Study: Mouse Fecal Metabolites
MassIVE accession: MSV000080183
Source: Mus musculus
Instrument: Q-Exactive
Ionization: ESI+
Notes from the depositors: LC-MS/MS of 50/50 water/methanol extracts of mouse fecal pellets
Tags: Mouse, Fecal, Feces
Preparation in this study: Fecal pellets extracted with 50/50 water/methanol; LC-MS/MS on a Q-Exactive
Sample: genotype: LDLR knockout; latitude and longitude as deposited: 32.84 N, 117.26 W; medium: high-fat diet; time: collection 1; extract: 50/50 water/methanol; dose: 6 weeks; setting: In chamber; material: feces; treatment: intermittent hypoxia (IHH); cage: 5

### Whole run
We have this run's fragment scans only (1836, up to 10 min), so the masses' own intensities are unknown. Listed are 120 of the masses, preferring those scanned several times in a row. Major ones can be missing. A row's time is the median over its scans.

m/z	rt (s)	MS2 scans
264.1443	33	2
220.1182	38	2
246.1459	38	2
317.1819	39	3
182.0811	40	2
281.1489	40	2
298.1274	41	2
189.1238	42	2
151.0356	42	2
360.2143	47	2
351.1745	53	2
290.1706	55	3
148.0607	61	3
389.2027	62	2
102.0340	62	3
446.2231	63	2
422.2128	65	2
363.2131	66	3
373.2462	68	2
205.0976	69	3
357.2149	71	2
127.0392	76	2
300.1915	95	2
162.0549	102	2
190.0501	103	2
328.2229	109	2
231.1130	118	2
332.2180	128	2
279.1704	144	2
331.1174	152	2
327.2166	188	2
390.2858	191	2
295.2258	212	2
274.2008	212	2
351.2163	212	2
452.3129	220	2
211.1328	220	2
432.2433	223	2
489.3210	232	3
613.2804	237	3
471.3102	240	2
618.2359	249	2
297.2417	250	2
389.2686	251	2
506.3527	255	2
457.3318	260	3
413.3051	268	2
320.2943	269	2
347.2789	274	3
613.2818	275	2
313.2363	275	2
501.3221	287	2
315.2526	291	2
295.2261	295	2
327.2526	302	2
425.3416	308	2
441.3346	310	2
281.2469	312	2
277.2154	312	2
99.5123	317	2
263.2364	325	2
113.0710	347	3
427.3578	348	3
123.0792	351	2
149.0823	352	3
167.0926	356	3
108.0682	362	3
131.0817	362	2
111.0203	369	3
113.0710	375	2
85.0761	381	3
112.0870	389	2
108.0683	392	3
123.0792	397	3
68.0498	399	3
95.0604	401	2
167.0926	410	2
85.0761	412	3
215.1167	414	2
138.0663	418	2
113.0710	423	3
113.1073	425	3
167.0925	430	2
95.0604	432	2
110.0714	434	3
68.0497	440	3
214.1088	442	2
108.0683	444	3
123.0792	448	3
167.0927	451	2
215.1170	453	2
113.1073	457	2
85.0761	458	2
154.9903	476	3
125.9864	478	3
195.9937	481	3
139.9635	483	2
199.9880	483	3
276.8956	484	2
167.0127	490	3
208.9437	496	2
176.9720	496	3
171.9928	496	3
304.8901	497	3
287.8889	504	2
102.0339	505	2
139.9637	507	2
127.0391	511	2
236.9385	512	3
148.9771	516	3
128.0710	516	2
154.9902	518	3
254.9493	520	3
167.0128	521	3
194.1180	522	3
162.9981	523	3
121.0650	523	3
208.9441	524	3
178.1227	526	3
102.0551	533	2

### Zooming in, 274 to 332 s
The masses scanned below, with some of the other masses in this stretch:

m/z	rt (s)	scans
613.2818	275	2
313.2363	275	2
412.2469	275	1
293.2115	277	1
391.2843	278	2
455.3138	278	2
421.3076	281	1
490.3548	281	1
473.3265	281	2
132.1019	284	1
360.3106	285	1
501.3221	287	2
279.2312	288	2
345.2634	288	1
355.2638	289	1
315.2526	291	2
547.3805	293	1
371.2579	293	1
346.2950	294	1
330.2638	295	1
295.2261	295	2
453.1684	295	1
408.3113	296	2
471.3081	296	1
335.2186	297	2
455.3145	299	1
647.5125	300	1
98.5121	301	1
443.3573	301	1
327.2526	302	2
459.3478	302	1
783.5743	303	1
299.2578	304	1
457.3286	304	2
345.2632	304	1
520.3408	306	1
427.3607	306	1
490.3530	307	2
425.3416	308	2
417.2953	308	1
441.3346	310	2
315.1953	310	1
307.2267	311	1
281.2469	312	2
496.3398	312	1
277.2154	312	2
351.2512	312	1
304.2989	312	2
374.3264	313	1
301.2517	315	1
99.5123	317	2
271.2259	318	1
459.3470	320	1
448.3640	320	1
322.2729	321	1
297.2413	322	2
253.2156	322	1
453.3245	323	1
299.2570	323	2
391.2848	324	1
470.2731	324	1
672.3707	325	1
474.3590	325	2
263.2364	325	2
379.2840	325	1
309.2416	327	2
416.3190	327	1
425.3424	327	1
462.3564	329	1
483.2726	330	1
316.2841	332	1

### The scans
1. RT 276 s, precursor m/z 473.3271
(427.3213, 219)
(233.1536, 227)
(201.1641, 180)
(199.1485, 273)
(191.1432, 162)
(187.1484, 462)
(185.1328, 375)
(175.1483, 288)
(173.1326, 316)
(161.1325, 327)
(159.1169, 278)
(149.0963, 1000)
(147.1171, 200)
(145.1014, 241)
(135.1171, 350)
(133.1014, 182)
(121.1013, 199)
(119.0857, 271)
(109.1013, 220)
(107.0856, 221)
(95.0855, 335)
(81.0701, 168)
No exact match. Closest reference: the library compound, C=C(C)C1CCC2(C(=O)O)CCC3(C)C(CCC4C5(C)CCC(=O)C(C)(C)C5C(O)CC43C)C12 ([M+H]+ 471.3469), shifted by +1.9793 (+O -CH2). Ion C29H45O5+, neutral C29H44O5. Treat the relationship as a lead only.
Peak formulas, by exact mass:
m/z 81.0701 C6H9+
m/z 95.0855 C7H11+
m/z 107.0856 C8H11+
m/z 109.1013 C8H13+
m/z 119.0857 C9H11+
m/z 133.1014 C10H13+
m/z 135.1171 C10H15+
m/z 145.1014 C11H13+
m/z 147.1171 C11H15+
m/z 149.0963 C10H13O+
m/z 159.1169 C12H15+
m/z 161.1325 C12H17+
m/z 173.1326 C13H17+
m/z 175.1483 C13H19+
m/z 185.1328 C14H17+
m/z 187.1484 C14H19+
m/z 191.1432 C13H19O+
m/z 199.1485 C15H19+
m/z 201.1641 C15H21+
m/z 233.1536 C15H21O2+

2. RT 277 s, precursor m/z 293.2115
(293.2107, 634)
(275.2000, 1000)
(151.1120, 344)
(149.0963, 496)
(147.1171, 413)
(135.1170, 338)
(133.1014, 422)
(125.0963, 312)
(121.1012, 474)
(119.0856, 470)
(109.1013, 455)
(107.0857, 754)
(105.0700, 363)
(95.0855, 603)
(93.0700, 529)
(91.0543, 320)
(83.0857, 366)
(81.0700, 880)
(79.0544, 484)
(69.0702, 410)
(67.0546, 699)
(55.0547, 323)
Ion formula C18H29O3+; adduct and structure open. Confidence 1.00. Likely class: Fatty Acyls.
Peak formulas, by exact mass:
m/z 55.0547 C4H7+
m/z 67.0546 C5H7+
m/z 69.0702 C5H9+
m/z 79.0544 C6H7+
m/z 81.0700 C6H9+
m/z 83.0857 C6H11+
m/z 91.0543 C7H7+
m/z 93.0700 C7H9+
m/z 95.0855 C7H11+ (loss of C11H18O3)
m/z 105.0700 C8H9+ (loss of C10H20O3)
m/z 107.0857 C8H11+ (loss of C10H18O3)
m/z 109.1013 C8H13+ (loss of C10H16O3)
m/z 119.0856 C9H11+ (loss of C9H18O3)
m/z 125.0963 C8H13O+ (loss of C10H16O2)
m/z 133.1014 C10H13+ (loss of C8H16O3)
m/z 135.1170 C10H15+ (loss of C8H14O3)
m/z 147.1171 C11H15+ (loss of C7H14O3)
m/z 149.0963 C10H13O+ (loss of C8H16O2)
m/z 151.1120 C10H15O+ (loss of C8H14O2)
m/z 275.2000 C18H27O2+ (loss of H2O)
m/z 293.2107 C18H29O3+ precursor

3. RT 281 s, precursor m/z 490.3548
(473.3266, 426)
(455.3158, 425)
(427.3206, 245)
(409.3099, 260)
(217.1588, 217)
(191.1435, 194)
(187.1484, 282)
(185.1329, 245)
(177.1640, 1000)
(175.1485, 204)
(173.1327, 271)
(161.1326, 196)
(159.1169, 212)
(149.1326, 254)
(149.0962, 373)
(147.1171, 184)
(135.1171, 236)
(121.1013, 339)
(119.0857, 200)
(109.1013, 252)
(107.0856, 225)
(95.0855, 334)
Comes out with scan 1, and the two masses fit one molecule, C29H44O5, as [M+H]+ there and [M+NH4]+ here. So this ion is probably C29H48NO5+.
Peak formulas, by exact mass:
m/z 95.0855 C7H11+
m/z 107.0856 C8H11+
m/z 109.1013 C8H13+
m/z 119.0857 C9H11+
m/z 135.1171 C10H15+
m/z 147.1171 C11H15+
m/z 149.0962 C10H13O+
m/z 149.1326 C11H17+
m/z 159.1169 C12H15+
m/z 161.1326 C12H17+
m/z 173.1327 C13H17+
m/z 175.1485 C13H19+
m/z 177.1640 C13H21+
m/z 185.1329 C14H17+
m/z 187.1484 C14H19+
m/z 191.1435 C13H19O+
m/z 217.1588 C15H21O+
m/z 409.3099 C28H41O2+
m/z 427.3206 C28H43O3+ (loss of CH5NO2)
m/z 455.3158 C29H43O4+ (loss of H2O + NH3)
m/z 473.3266 C29H45O5+ (loss of NH3)

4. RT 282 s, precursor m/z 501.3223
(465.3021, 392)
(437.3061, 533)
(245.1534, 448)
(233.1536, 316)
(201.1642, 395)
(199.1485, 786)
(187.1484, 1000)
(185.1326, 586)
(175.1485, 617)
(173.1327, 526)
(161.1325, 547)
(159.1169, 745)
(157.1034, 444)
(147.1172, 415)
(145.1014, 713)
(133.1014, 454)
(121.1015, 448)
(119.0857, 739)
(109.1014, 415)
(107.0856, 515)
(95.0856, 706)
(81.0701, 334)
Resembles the [M+H]+ spectrum of ilexgeninA (CC1CCC2(C(=O)O)CCC3(C)C(=CCC4C5(C)CCC(O)C(C)(C(=O)O)C5CCC43C)C2C1(C)O, m/z 503.3367); the precursor differs by -H2. So [M+H]+ of C30H44O6. Probably two fewer hydrogens (one more ring or double bond); the site is not known. The formula is firmer than the structure.
Peak formulas, by exact mass:
m/z 81.0701 C6H9+
m/z 95.0856 C7H11+
m/z 107.0856 C8H11+
m/z 109.1014 C8H13+
m/z 119.0857 C9H11+
m/z 133.1014 C10H13+
m/z 145.1014 C11H13+
m/z 147.1172 C11H15+
m/z 159.1169 C12H15+
m/z 161.1325 C12H17+
m/z 173.1327 C13H17+
m/z 175.1485 C13H19+
m/z 185.1326 C14H17+
m/z 187.1484 C14H19+
m/z 199.1485 C15H19+
m/z 201.1642 C15H21+
m/z 245.1534 C16H21O2+
m/z 437.3061 C29H41O3+ (loss of CH2O2 + H2O)
m/z 465.3021 C30H41O4+ (loss of 2 H2O)

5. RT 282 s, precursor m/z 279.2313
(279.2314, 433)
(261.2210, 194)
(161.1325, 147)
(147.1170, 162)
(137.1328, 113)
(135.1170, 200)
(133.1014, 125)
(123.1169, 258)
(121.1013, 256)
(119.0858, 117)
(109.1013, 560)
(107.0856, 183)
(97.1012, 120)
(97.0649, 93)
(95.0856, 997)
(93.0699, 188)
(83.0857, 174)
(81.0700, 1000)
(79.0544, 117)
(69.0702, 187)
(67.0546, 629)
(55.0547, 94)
Ion formula C18H31O2+; adduct and structure open. May be an in-source fragment. Confidence 1.00.
Peak formulas, by exact mass:
m/z 55.0547 C4H7+
m/z 67.0546 C5H7+
m/z 69.0702 C5H9+
m/z 79.0544 C6H7+
m/z 81.0700 C6H9+ (loss of C12H22O2)
m/z 83.0857 C6H11+ (loss of C12H20O2)
m/z 93.0699 C7H9+ (loss of C11H22O2)
m/z 95.0856 C7H11+ (loss of C11H20O2)
m/z 97.0649 C6H9O+ (loss of C12H22O)
m/z 97.1012 C7H13+ (loss of C11H18O2)
m/z 107.0856 C8H11+ (loss of C10H20O2)
m/z 109.1013 C8H13+ (loss of C10H18O2)
m/z 119.0858 C9H11+ (loss of C9H20O2)
m/z 123.1169 C9H15+ (loss of C9H16O2)
m/z 133.1014 C10H13+ (loss of C8H18O2)
m/z 135.1170 C10H15+ (loss of C8H16O2)
m/z 137.1328 C10H17+ (loss of C8H14O2)
m/z 147.1170 C11H15+ (loss of C7H16O2)
m/z 161.1325 C12H17+ (loss of C6H14O2)
m/z 261.2210 C18H29O+ (loss of H2O)
m/z 279.2314 C18H31O2+ precursor

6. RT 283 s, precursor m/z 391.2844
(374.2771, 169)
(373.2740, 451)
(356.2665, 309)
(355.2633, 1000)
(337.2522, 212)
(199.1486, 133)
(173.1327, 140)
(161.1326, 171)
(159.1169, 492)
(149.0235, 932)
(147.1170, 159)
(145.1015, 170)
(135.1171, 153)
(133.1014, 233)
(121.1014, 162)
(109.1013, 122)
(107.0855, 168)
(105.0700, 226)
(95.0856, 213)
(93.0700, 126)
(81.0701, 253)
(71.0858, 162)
Ion formula C24H39O4+; adduct and structure open. Confidence 1.00. Likely class: Steroids and steroid derivatives.
Peak formulas, by exact mass:
m/z 71.0858 C5H11+
m/z 81.0701 C6H9+
m/z 93.0700 C7H9+
m/z 95.0856 C7H11+
m/z 105.0700 C8H9+
m/z 107.0855 C8H11+
m/z 109.1013 C8H13+
m/z 133.1014 C10H13+
m/z 135.1171 C10H15+
m/z 145.1015 C11H13+
m/z 147.1170 C11H15+
m/z 149.0235 C8H5O3+
m/z 159.1169 C12H15+
m/z 161.1326 C12H17+
m/z 173.1327 C13H17+
m/z 199.1486 C15H19+ (loss of C9H20O4)
m/z 337.2522 C24H33O+ (loss of 3 H2O)
m/z 355.2633 C24H35O2+ (loss of 2 H2O)
m/z 373.2740 C24H37O3+ (loss of H2O)

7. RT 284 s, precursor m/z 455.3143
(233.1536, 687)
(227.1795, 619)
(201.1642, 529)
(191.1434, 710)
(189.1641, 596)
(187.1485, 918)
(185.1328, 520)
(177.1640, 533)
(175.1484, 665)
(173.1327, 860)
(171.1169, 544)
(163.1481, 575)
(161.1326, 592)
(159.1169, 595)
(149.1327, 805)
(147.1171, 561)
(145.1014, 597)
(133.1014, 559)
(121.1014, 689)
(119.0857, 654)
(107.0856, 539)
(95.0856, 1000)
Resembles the [M+H-H2O]+ spectrum of Asiatic Acid (CC1CCC2(C(=O)O)CCC3(C)C(=CCC4C5(C)CC(O)C(O)C(C)(CO)C5CCC43C)C2C1C, m/z 471.3469); the precursor differs by -CH4. Ion formula C29H43O4+. The formula is firmer than the structure.
Peak formulas, by exact mass:
m/z 95.0856 C7H11+
m/z 107.0856 C8H11+
m/z 119.0857 C9H11+
m/z 133.1014 C10H13+
m/z 145.1014 C11H13+
m/z 147.1171 C11H15+
m/z 149.1327 C11H17+
m/z 159.1169 C12H15+
m/z 161.1326 C12H17+
m/z 163.1481 C12H19+
m/z 171.1169 C13H15+
m/z 173.1327 C13H17+
m/z 175.1484 C13H19+
m/z 177.1640 C13H21+
m/z 185.1328 C14H17+
m/z 187.1485 C14H19+
m/z 189.1641 C14H21+
m/z 191.1434 C13H19O+
m/z 201.1642 C15H21+

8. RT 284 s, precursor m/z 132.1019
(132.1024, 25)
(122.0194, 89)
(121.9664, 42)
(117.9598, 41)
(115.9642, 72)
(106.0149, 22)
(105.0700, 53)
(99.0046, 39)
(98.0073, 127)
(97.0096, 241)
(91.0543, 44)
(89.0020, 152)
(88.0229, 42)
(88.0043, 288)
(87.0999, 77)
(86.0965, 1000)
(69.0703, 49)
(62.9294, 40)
Ion C6H14NO2+, likely [M+H]+ of C6H13NO2; structure open. Confidence 0.97. Likely class: Carboxylic acids and derivatives.
Candidates for C6H13NO2 [M+H]+, with the chance of each:
Leucine, CC(C)CC(N)C(=O)O, p=0.07
Isoleucine, CCC(C)C(N)C(=O)O, p=0.06
Norleucine, CCCCC(N)C(=O)O, p=0.04
none of these, p=0.83
Peak formulas, by exact mass:
m/z 69.0703 C5H9+ (loss of CH5NO2)
m/z 86.0965 C5H12N+ (loss of CH2O2)
m/z 132.1024 C6H14NO2+ precursor

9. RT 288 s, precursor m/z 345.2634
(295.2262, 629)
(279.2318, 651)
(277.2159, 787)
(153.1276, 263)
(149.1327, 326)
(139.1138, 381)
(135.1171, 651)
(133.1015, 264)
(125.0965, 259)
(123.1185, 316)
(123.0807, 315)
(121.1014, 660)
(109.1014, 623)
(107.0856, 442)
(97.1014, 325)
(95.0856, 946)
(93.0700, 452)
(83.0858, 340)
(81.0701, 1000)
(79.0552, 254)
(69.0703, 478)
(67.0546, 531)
Ion C19H37O5+, likely [M+H]+ of C19H36O5; structure open. Confidence 0.96. Likely class: Fatty Acyls.
Peak formulas, by exact mass:
m/z 67.0546 C5H7+
m/z 69.0703 C5H9+
m/z 79.0552 C6H7+
m/z 81.0701 C6H9+
m/z 83.0858 C6H11+
m/z 93.0700 C7H9+
m/z 95.0856 C7H11+
m/z 97.1014 C7H13+
m/z 107.0856 C8H11+
m/z 109.1014 C8H13+
m/z 123.0807 C8H11O+
m/z 125.0965 C8H13O+
m/z 133.1015 C10H13+
m/z 135.1171 C10H15+
m/z 149.1327 C11H17+
m/z 153.1276 C10H17O+ (loss of C9H20O4)
m/z 277.2159 C18H29O2+
m/z 279.2318 C18H31O2+
m/z 295.2262 C18H31O3+

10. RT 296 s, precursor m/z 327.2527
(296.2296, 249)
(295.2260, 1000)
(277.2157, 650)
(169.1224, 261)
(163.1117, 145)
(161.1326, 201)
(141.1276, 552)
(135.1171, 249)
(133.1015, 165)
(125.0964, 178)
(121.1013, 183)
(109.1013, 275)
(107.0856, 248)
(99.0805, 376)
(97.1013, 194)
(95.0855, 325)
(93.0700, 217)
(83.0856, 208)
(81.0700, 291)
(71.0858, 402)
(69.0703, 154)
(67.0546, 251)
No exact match. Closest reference: FA 18:1;O methyl ester ([M+H-H2O]+ 295.2632), shifted by +31.9898 (+O2). Ion formula C19H35O4+. The scaffold is a hypothesis.
Peak formulas, by exact mass:
m/z 67.0546 C5H7+
m/z 69.0703 C5H9+
m/z 71.0858 C5H11+
m/z 81.0700 C6H9+
m/z 83.0856 C6H11+
m/z 93.0700 C7H9+
m/z 95.0855 C7H11+
m/z 97.1013 C7H13+
m/z 107.0856 C8H11+
m/z 109.1013 C8H13+
m/z 125.0964 C8H13O+
m/z 133.1015 C10H13+
m/z 135.1171 C10H15+ (loss of C9H20O4)
m/z 161.1326 C12H17+
m/z 169.1224 C10H17O2+ (loss of C9H18O2)
m/z 277.2157 C18H29O2+
m/z 295.2260 C18H31O3+ (loss of CH4O)

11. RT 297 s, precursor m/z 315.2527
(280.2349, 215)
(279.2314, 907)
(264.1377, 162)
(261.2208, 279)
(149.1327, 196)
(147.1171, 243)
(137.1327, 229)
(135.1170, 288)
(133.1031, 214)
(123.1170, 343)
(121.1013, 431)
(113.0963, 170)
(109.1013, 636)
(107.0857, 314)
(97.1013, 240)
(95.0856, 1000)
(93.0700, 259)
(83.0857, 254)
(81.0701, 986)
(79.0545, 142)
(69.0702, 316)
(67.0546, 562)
Tentatively the lipid FA 18:1;O2 (C18H34O4, [M+H]+). Confidence 0.54.
Peak formulas, by exact mass:
m/z 67.0546 C5H7+
m/z 69.0702 C5H9+
m/z 79.0545 C6H7+
m/z 81.0701 C6H9+
m/z 83.0857 C6H11+
m/z 93.0700 C7H9+
m/z 95.0856 C7H11+
m/z 97.1013 C7H13+
m/z 107.0857 C8H11+
m/z 109.1013 C8H13+
m/z 113.0963 C7H13O+
m/z 123.1170 C9H15+ (loss of C9H20O4)
m/z 135.1170 C10H15+
m/z 137.1327 C10H17+ (loss of C8H18O4)
m/z 147.1171 C11H15+
m/z 149.1327 C11H17+
m/z 261.2208 C18H29O+ (loss of 3 H2O)
m/z 279.2314 C18H31O2+ (loss of 2 H2O)

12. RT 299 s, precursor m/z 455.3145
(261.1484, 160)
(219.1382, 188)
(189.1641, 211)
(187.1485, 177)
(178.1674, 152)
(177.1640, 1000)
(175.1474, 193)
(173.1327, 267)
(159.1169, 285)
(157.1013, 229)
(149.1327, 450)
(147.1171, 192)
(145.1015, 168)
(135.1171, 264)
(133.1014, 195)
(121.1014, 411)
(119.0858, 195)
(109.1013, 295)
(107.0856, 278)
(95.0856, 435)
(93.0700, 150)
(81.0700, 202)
Ion formula C29H43O4+; adduct and structure open. Confidence 1.00.
Peak formulas, by exact mass:
m/z 81.0700 C6H9+
m/z 93.0700 C7H9+
m/z 95.0856 C7H11+
m/z 107.0856 C8H11+
m/z 109.1013 C8H13+
m/z 119.0858 C9H11+
m/z 133.1014 C10H13+
m/z 135.1171 C10H15+
m/z 145.1015 C11H13+
m/z 147.1171 C11H15+
m/z 149.1327 C11H17+
m/z 157.1013 C12H13+
m/z 159.1169 C12H15+
m/z 173.1327 C13H17+
m/z 175.1474 C13H19+
m/z 177.1640 C13H21+
m/z 187.1485 C14H19+
m/z 189.1641 C14H21+
m/z 219.1382 C14H19O2+
m/z 261.1484 C16H21O3+ (loss of C13H22O)

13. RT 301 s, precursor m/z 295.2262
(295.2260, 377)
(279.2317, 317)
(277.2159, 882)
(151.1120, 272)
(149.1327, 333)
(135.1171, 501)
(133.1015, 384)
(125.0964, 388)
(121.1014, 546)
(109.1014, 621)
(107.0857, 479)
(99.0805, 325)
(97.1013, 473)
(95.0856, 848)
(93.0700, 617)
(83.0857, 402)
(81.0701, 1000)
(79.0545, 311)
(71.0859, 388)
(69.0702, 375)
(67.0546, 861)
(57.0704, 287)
Ion formula C18H31O3+; adduct and structure open. Confidence 1.00.
Peak formulas, by exact mass:
m/z 57.0704 C4H9+
m/z 67.0546 C5H7+
m/z 69.0702 C5H9+
m/z 71.0859 C5H11+
m/z 79.0545 C6H7+
m/z 81.0701 C6H9+
m/z 83.0857 C6H11+
m/z 93.0700 C7H9+
m/z 95.0856 C7H11+
m/z 97.1013 C7H13+ (loss of C11H18O3)
m/z 99.0805 C6H11O+ (loss of C12H20O2)
m/z 107.0857 C8H11+ (loss of C10H20O3)
m/z 109.1014 C8H13+ (loss of C10H18O3)
m/z 125.0964 C8H13O+ (loss of C10H18O2)
m/z 133.1015 C10H13+ (loss of C8H18O3)
m/z 135.1171 C10H15+ (loss of C8H16O3)
m/z 149.1327 C11H17+ (loss of C7H14O3)
m/z 151.1120 C10H15O+ (loss of C8H16O2)
m/z 277.2159 C18H29O2+ (loss of H2O)
m/z 295.2260 C18H31O3+ precursor

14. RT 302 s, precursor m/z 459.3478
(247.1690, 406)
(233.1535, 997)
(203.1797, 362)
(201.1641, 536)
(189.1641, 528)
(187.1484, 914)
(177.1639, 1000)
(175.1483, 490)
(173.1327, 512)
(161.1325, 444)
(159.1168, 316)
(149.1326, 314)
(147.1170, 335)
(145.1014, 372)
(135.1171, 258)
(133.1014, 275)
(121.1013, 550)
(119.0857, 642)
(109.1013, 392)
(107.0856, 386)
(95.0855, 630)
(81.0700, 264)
Ion C29H47O4+, likely [M+H]+ of C29H46O4; structure open. Confidence 0.98.
Peak formulas, by exact mass:
m/z 81.0700 C6H9+
m/z 95.0855 C7H11+
m/z 107.0856 C8H11+
m/z 109.1013 C8H13+
m/z 119.0857 C9H11+
m/z 133.1014 C10H13+
m/z 135.1171 C10H15+
m/z 145.1014 C11H13+
m/z 147.1170 C11H15+
m/z 149.1326 C11H17+
m/z 159.1168 C12H15+
m/z 161.1325 C12H17+
m/z 173.1327 C13H17+
m/z 175.1483 C13H19+
m/z 177.1639 C13H21+
m/z 187.1484 C14H19+
m/z 189.1641 C14H21+
m/z 201.1641 C15H21+
m/z 203.1797 C15H23+
m/z 233.1535 C15H21O2+
m/z 247.1690 C16H23O2+

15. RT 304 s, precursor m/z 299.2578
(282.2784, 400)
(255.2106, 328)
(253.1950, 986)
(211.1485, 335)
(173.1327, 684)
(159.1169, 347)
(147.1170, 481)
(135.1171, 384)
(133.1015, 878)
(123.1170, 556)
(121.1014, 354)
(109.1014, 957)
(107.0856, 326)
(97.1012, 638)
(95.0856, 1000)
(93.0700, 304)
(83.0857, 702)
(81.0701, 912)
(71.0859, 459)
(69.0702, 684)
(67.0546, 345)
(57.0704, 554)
Ion formula C18H35O3+; adduct and structure open. Confidence 1.00.
Candidates for C18H34O3 [M+H]+, with the chance of each:
FA 18:1+1O, CCCCCCCCC1OC1CCCCCCCC(=O)O, p=0.11
10-Oxooctadecanoic acid, CCCCCCCCC(=O)CCCCCCCCC(=O)O, p=0.04
none of these, p=0.85
Peak formulas, by exact mass:
m/z 57.0704 C4H9+
m/z 67.0546 C5H7+
m/z 69.0702 C5H9+
m/z 71.0859 C5H11+
m/z 81.0701 C6H9+
m/z 83.0857 C6H11+
m/z 93.0700 C7H9+
m/z 95.0856 C7H11+
m/z 97.1012 C7H13+
m/z 107.0856 C8H11+
m/z 109.1014 C8H13+ (loss of C10H22O3)
m/z 123.1170 C9H15+ (loss of C9H20O3)
m/z 133.1015 C10H13+
m/z 135.1171 C10H15+
m/z 147.1170 C11H15+
m/z 159.1169 C12H15+

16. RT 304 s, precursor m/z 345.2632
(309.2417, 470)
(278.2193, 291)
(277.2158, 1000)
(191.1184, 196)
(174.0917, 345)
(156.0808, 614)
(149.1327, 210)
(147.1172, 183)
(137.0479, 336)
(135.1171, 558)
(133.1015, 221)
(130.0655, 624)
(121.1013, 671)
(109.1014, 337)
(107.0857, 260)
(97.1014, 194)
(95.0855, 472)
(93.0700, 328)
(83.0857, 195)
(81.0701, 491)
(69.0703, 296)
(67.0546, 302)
Tentatively the lipid FA 18:1;O3 methyl ester (C19H36O5, [M+H]+). Confidence 0.58.
Peak formulas, by exact mass:
m/z 67.0546 C5H7+
m/z 69.0703 C5H9+
m/z 81.0701 C6H9+
m/z 83.0857 C6H11+
m/z 93.0700 C7H9+
m/z 95.0855 C7H11+
m/z 97.1014 C7H13+
m/z 107.0857 C8H11+
m/z 109.1014 C8H13+
m/z 133.1015 C10H13+
m/z 135.1171 C10H15+
m/z 147.1172 C11H15+
m/z 149.1327 C11H17+
m/z 277.2158 C18H29O2+
m/z 309.2417 C19H33O3+ (loss of 2 H2O)

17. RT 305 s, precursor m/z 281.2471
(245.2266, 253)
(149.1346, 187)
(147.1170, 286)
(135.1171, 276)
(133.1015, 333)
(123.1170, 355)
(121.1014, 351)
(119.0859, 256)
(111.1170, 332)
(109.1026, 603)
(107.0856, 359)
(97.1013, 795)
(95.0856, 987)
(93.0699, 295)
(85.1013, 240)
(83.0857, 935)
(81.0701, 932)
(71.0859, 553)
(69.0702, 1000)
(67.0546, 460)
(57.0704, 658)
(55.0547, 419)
Ion formula C18H33O2+; adduct and structure open. Confidence 1.00. Likely class: Fatty Acyls.
Peak formulas, by exact mass:
m/z 55.0547 C4H7+
m/z 57.0704 C4H9+
m/z 67.0546 C5H7+
m/z 69.0702 C5H9+
m/z 71.0859 C5H11+
m/z 81.0701 C6H9+
m/z 83.0857 C6H11+ (loss of C12H22O2)
m/z 85.1013 C6H13+ (loss of C12H20O2)
m/z 93.0699 C7H9+ (loss of C11H24O2)
m/z 95.0856 C7H11+ (loss of C11H22O2)
m/z 97.1013 C7H13+ (loss of C11H20O2)
m/z 107.0856 C8H11+ (loss of C10H22O2)
m/z 109.1026 C8H13+ (loss of C10H20O2)
m/z 111.1170 C8H15+ (loss of C10H18O2)
m/z 119.0859 C9H11+
m/z 123.1170 C9H15+ (loss of C9H18O2)
m/z 133.1015 C10H13+
m/z 135.1171 C10H15+ (loss of C8H18O2)
m/z 147.1170 C11H15+
m/z 245.2266 C18H29+ (loss of 2 H2O)

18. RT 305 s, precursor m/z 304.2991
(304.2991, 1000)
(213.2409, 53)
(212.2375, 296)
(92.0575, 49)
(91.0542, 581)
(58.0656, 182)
Benzododecinium, CCCCCCCCCCCC[N+](C)(C)Cc1ccccc1 or a close isomer (C21H38N, [M]+). Confidence 0.96. Likely class: Benzene and substituted derivatives.
Peak formulas, by exact mass:
m/z 58.0656 C3H8N+
m/z 91.0542 C7H7+
m/z 212.2375 C14H30N+ (loss of C7H8)
m/z 304.2991 C21H38N+ precursor

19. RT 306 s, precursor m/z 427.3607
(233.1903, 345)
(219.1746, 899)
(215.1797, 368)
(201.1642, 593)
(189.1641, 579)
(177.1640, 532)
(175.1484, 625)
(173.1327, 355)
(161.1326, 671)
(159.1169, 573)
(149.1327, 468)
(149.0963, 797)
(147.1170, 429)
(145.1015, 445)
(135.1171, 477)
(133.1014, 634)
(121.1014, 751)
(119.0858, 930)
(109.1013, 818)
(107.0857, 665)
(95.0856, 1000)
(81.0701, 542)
By mass alone: 173.1327 C13H17+, 161.1326 C12H17+, 159.1169 C12H15+, 149.1327 C11H17+, 147.1170 C11H15+, 145.1015 C11H13+, 135.1171 C10H15+, 133.1014 C10H13+, 119.0858 C9H11+, 109.1013 C8H13+, 107.0857 C8H11+, 95.0856 C7H11+, 81.0701 C6H9+. Candidate ion formulas, none certain: C23H47N4O3+ 0.47. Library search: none.

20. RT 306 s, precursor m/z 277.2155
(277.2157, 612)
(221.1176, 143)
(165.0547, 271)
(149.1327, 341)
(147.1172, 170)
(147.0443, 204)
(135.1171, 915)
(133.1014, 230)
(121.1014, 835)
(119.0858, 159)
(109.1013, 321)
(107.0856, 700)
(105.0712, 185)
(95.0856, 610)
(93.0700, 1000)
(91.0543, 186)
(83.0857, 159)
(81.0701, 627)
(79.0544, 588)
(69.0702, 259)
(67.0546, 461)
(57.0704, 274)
Ion formula C18H29O2+; adduct and structure open. Confidence 1.00. Likely class: Fatty Acyls.
Peak formulas, by exact mass:
m/z 57.0704 C4H9+
m/z 67.0546 C5H7+
m/z 69.0702 C5H9+
m/z 79.0544 C6H7+ (loss of C12H22O2)
m/z 81.0701 C6H9+ (loss of C12H20O2)
m/z 83.0857 C6H11+ (loss of C12H18O2)
m/z 91.0543 C7H7+ (loss of C11H22O2)
m/z 93.0700 C7H9+ (loss of C11H20O2)
m/z 95.0856 C7H11+ (loss of C11H18O2)
m/z 105.0712 C8H9+ (loss of C10H20O2)
m/z 107.0856 C8H11+ (loss of C10H18O2)
m/z 109.1013 C8H13+ (loss of C10H16O2)
m/z 119.0858 C9H11+ (loss of C9H18O2)
m/z 133.1014 C10H13+ (loss of C8H16O2)
m/z 135.1171 C10H15+ (loss of C8H14O2)
m/z 147.1172 C11H15+ (loss of C7H14O2)
m/z 149.1327 C11H17+ (loss of C7H12O2)
m/z 277.2157 C18H29O2+ precursor

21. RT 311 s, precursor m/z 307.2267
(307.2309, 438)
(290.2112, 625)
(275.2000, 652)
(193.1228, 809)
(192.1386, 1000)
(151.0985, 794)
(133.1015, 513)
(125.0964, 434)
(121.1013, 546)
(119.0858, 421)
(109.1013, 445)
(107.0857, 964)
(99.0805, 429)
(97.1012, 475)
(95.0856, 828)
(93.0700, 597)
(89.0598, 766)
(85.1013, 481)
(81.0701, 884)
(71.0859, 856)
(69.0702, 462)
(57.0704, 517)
Ion formula C19H31O3+; adduct and structure open. Confidence 1.00.
Peak formulas, by exact mass:
m/z 57.0704 C4H9+
m/z 69.0702 C5H9+
m/z 71.0859 C5H11+
m/z 81.0701 C6H9+
m/z 85.1013 C6H13+
m/z 93.0700 C7H9+
m/z 95.0856 C7H11+
m/z 97.1012 C7H13+
m/z 99.0805 C6H11O+
m/z 107.0857 C8H11+
m/z 109.1013 C8H13+ (loss of C11H18O3)
m/z 119.0858 C9H11+ (loss of C10H20O3)
m/z 125.0964 C8H13O+ (loss of C11H18O2)
m/z 133.1015 C10H13+ (loss of C9H18O3)
m/z 193.1228 C12H17O2+ (loss of C7H14O)
m/z 275.2000 C18H27O2+ (loss of CH4O)

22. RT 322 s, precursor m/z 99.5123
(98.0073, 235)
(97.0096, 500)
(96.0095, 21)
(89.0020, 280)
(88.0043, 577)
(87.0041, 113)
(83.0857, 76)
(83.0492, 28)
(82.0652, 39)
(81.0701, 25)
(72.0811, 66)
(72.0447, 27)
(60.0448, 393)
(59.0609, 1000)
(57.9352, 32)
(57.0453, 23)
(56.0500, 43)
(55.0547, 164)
Formula: undetermined. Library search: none.

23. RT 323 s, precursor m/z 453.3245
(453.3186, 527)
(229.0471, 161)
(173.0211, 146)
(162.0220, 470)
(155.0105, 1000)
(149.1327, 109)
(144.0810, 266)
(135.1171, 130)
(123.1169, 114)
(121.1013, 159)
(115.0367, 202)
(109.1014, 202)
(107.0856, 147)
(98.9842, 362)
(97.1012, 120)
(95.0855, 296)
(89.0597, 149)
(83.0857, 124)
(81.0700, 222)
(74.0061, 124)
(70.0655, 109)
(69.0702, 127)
By mass alone: 149.1327 C11H17+, 144.0810 C10H10N+, 135.1171 C10H15+, 123.1169 C9H15+, 109.1014 C8H13+, 107.0856 C8H11+, 97.1012 C7H13+, 95.0855 C7H11+, 89.0597 C4H9O2+, 83.0857 C6H11+, 81.0700 C6H9+, 70.0655 C4H8N+, 69.0702 C5H9+. Formula: undetermined. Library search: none.

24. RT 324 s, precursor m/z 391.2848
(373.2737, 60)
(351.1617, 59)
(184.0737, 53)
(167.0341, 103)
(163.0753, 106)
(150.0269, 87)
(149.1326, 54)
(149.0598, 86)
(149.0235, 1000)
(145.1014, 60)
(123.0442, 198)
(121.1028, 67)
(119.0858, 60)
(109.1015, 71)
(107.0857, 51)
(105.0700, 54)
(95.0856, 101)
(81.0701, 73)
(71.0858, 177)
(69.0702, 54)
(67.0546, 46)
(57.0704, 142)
Ion C24H39O4+, likely [M+H]+ of C24H38O4; structure open. Confidence 0.70.
Peak formulas, by exact mass:
m/z 57.0704 C4H9+
m/z 67.0546 C5H7+
m/z 69.0702 C5H9+
m/z 71.0858 C5H11+
m/z 81.0701 C6H9+
m/z 95.0856 C7H11+
m/z 105.0700 C8H9+
m/z 107.0857 C8H11+
m/z 109.1015 C8H13+
m/z 119.0858 C9H11+
m/z 123.0442 C7H7O2+
m/z 145.1014 C11H13+
m/z 149.0235 C8H5O3+
m/z 149.0598 C9H9O2+
m/z 149.1326 C11H17+
m/z 163.0753 C10H11O2+
m/z 167.0341 C8H7O4+
m/z 373.2737 C24H37O3+ (loss of H2O)

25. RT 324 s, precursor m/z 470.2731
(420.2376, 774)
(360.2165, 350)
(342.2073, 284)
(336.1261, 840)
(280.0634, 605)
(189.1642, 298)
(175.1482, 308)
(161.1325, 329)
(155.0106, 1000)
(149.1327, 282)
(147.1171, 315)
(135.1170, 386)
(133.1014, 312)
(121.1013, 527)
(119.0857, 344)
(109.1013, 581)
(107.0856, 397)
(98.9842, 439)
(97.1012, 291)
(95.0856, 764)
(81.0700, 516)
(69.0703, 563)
By mass alone: 161.1325 C12H17+, 149.1327 C11H17+, 147.1171 C11H15+, 135.1170 C10H15+, 133.1014 C10H13+, 119.0857 C9H11+, 109.1013 C8H13+, 107.0856 C8H11+, 97.1012 C7H13+, 95.0856 C7H11+, 81.0700 C6H9+, 69.0703 C5H9+. Formula: undetermined. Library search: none.

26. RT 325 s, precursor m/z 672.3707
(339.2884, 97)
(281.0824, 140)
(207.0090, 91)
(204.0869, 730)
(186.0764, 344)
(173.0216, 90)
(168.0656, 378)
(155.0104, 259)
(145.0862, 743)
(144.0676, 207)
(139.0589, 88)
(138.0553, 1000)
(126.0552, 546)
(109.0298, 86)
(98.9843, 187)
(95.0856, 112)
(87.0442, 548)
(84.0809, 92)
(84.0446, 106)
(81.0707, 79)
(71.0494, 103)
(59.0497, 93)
By mass alone: 95.0856 C7H11+, 87.0442 C4H7O2+, 84.0809 C5H10N+, 84.0446 C4H6NO+, 81.0707 C6H9+, 59.0497 C3H7O+. Formula: undetermined. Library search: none.

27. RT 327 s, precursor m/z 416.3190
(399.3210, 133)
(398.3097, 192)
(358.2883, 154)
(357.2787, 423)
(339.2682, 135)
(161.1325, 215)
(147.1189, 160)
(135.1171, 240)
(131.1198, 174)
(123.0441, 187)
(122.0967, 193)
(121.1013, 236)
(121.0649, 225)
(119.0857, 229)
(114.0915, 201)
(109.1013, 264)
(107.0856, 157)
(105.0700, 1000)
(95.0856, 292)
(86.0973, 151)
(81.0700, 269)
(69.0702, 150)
Ion formula probably C26H42NO3+. Confidence 0.84.
Peak formulas, by exact mass:
m/z 69.0702 C5H9+
m/z 81.0700 C6H9+
m/z 86.0973 C5H12N+
m/z 95.0856 C7H11+
m/z 105.0700 C8H9+
m/z 107.0856 C8H11+
m/z 109.1013 C8H13+
m/z 114.0915 C6H12NO+
m/z 119.0857 C9H11+
m/z 121.0649 C8H9O+
m/z 122.0967 C8H12N+
m/z 123.0441 C7H7O2+
m/z 135.1171 C10H15+
m/z 161.1325 C12H17+
m/z 339.2682 C24H35O+ (loss of C2H7NO2)
m/z 357.2787 C24H37O2+ (loss of C2H5NO)

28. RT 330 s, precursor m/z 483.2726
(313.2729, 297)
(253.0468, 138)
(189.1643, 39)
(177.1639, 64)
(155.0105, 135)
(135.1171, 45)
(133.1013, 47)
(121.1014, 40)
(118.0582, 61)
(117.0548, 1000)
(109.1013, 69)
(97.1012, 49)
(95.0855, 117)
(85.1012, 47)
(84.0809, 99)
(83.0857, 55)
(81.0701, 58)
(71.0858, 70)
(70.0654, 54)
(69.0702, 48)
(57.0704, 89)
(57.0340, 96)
By mass alone: 117.0548 C5H9O3+, 109.1013 C8H13+, 95.0855 C7H11+, 84.0809 C5H10N+, 83.0857 C6H11+, 81.0701 C6H9+, 71.0858 C5H11+, 70.0654 C4H8N+, 57.0704 C4H9+, 57.0340 C3H5O+. Formula: undetermined. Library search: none.

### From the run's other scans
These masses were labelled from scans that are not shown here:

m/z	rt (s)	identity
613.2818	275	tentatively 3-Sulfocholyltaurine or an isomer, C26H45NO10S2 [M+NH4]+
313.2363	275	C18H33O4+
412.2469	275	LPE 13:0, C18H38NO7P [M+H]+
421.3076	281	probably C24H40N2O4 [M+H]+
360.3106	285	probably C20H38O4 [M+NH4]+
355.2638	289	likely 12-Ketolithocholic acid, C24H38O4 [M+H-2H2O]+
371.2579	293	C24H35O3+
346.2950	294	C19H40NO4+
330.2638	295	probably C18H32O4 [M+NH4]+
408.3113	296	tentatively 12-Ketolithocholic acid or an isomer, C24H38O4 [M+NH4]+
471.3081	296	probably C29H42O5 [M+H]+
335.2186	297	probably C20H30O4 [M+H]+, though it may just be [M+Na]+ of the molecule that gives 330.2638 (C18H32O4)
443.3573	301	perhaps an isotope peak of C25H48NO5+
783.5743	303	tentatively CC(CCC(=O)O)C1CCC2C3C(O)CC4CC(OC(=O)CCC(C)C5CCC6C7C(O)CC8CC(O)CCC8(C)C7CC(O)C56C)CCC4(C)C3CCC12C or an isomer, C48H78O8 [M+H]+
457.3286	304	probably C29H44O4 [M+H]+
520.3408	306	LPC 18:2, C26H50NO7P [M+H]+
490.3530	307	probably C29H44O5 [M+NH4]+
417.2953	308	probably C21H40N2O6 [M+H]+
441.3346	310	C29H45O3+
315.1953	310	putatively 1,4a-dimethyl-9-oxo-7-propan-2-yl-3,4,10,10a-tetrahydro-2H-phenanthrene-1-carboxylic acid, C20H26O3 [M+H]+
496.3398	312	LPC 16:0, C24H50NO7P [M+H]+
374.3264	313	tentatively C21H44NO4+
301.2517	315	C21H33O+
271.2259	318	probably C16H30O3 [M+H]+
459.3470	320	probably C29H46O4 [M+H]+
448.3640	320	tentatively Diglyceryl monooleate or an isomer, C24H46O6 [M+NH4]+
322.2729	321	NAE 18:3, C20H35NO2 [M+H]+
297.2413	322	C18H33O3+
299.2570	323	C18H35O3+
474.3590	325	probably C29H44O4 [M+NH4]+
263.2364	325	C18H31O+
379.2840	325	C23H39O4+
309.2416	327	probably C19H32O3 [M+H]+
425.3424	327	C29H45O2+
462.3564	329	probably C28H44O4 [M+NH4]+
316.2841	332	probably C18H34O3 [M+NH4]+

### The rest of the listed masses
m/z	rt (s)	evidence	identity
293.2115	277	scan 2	C18H29O3+
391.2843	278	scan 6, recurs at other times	C24H39O4+ (perhaps background, or a peak's tail)
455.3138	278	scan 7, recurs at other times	C29H43O4+ (perhaps background, or a peak's tail)
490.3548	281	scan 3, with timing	probably [M+NH4]+ of the molecule that gives 473.3265 (C29H44O5)
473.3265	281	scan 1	probably C29H44O5 [M+H]+
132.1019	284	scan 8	probably C6H13NO2 [M+H]+
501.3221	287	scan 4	probably C30H44O6 [M+H]+
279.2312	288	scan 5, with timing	probably [M+H-2H2O]+ of the molecule that gives 315.2526 (tentatively FA 18:1;O2)
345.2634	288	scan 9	probably C19H36O5 [M+H]+
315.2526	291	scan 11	tentatively FA 18:1;O2, C18H34O4 [M+H]+
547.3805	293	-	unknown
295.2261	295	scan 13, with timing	probably [M+H-H2O]+ of the molecule that gives 330.2638 (C18H32O4)
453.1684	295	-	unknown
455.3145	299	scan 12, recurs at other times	C29H43O4+ (perhaps background, or a peak's tail)
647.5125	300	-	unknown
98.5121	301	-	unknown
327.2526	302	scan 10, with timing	probably [M+H-H2O]+ of the molecule that gives 345.2632 (tentatively FA 18:1;O3 methyl ester)
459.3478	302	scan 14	probably C29H46O4 [M+H]+
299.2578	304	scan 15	C18H35O3+
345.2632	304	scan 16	tentatively FA 18:1;O3 methyl ester, C19H36O5 [M+H]+
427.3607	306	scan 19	unknown
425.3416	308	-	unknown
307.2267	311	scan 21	C19H31O3+
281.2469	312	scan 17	C18H33O2+
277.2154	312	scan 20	C18H29O2+
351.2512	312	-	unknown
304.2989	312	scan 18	Benzododecinium or an isomer, C21H38N [M]+, usually a lab contaminant
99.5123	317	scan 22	unknown
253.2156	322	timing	probably [M+H-H2O]+ of the molecule that gives 271.2259 (C16H30O3)
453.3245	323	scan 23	unknown
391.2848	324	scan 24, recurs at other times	probably C24H38O4 [M+H]+ (perhaps background, or a peak's tail)
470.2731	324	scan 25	unknown
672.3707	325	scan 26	unknown
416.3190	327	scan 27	tentatively C26H42NO3+
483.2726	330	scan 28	unknown

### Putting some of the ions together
- At 281 s, 2 masses probably come from one molecule, C29H44O5: 473.3265 [M+H]+ and 490.3548 [M+NH4]+.
- At 291 s, 2 masses probably come from one molecule, tentatively FA 18:1;O2 (C18H34O4): 315.2526 [M+H]+ and 279.2312 [M+H-2H2O]+.
- At 295 s, 2 masses probably come from one molecule, C18H32O4: 330.2638 [M+NH4]+ and 295.2261 [M+H-H2O]+.
- At 304 s, 2 masses probably come from one molecule, tentatively FA 18:1;O3 methyl ester (C19H36O5): 345.2632 [M+H]+ and 327.2526 [M+H-H2O]+.
- At 318 s, 2 masses probably come from one molecule, C16H30O3: 271.2259 [M+H]+ and 253.2156 [M+H-H2O]+.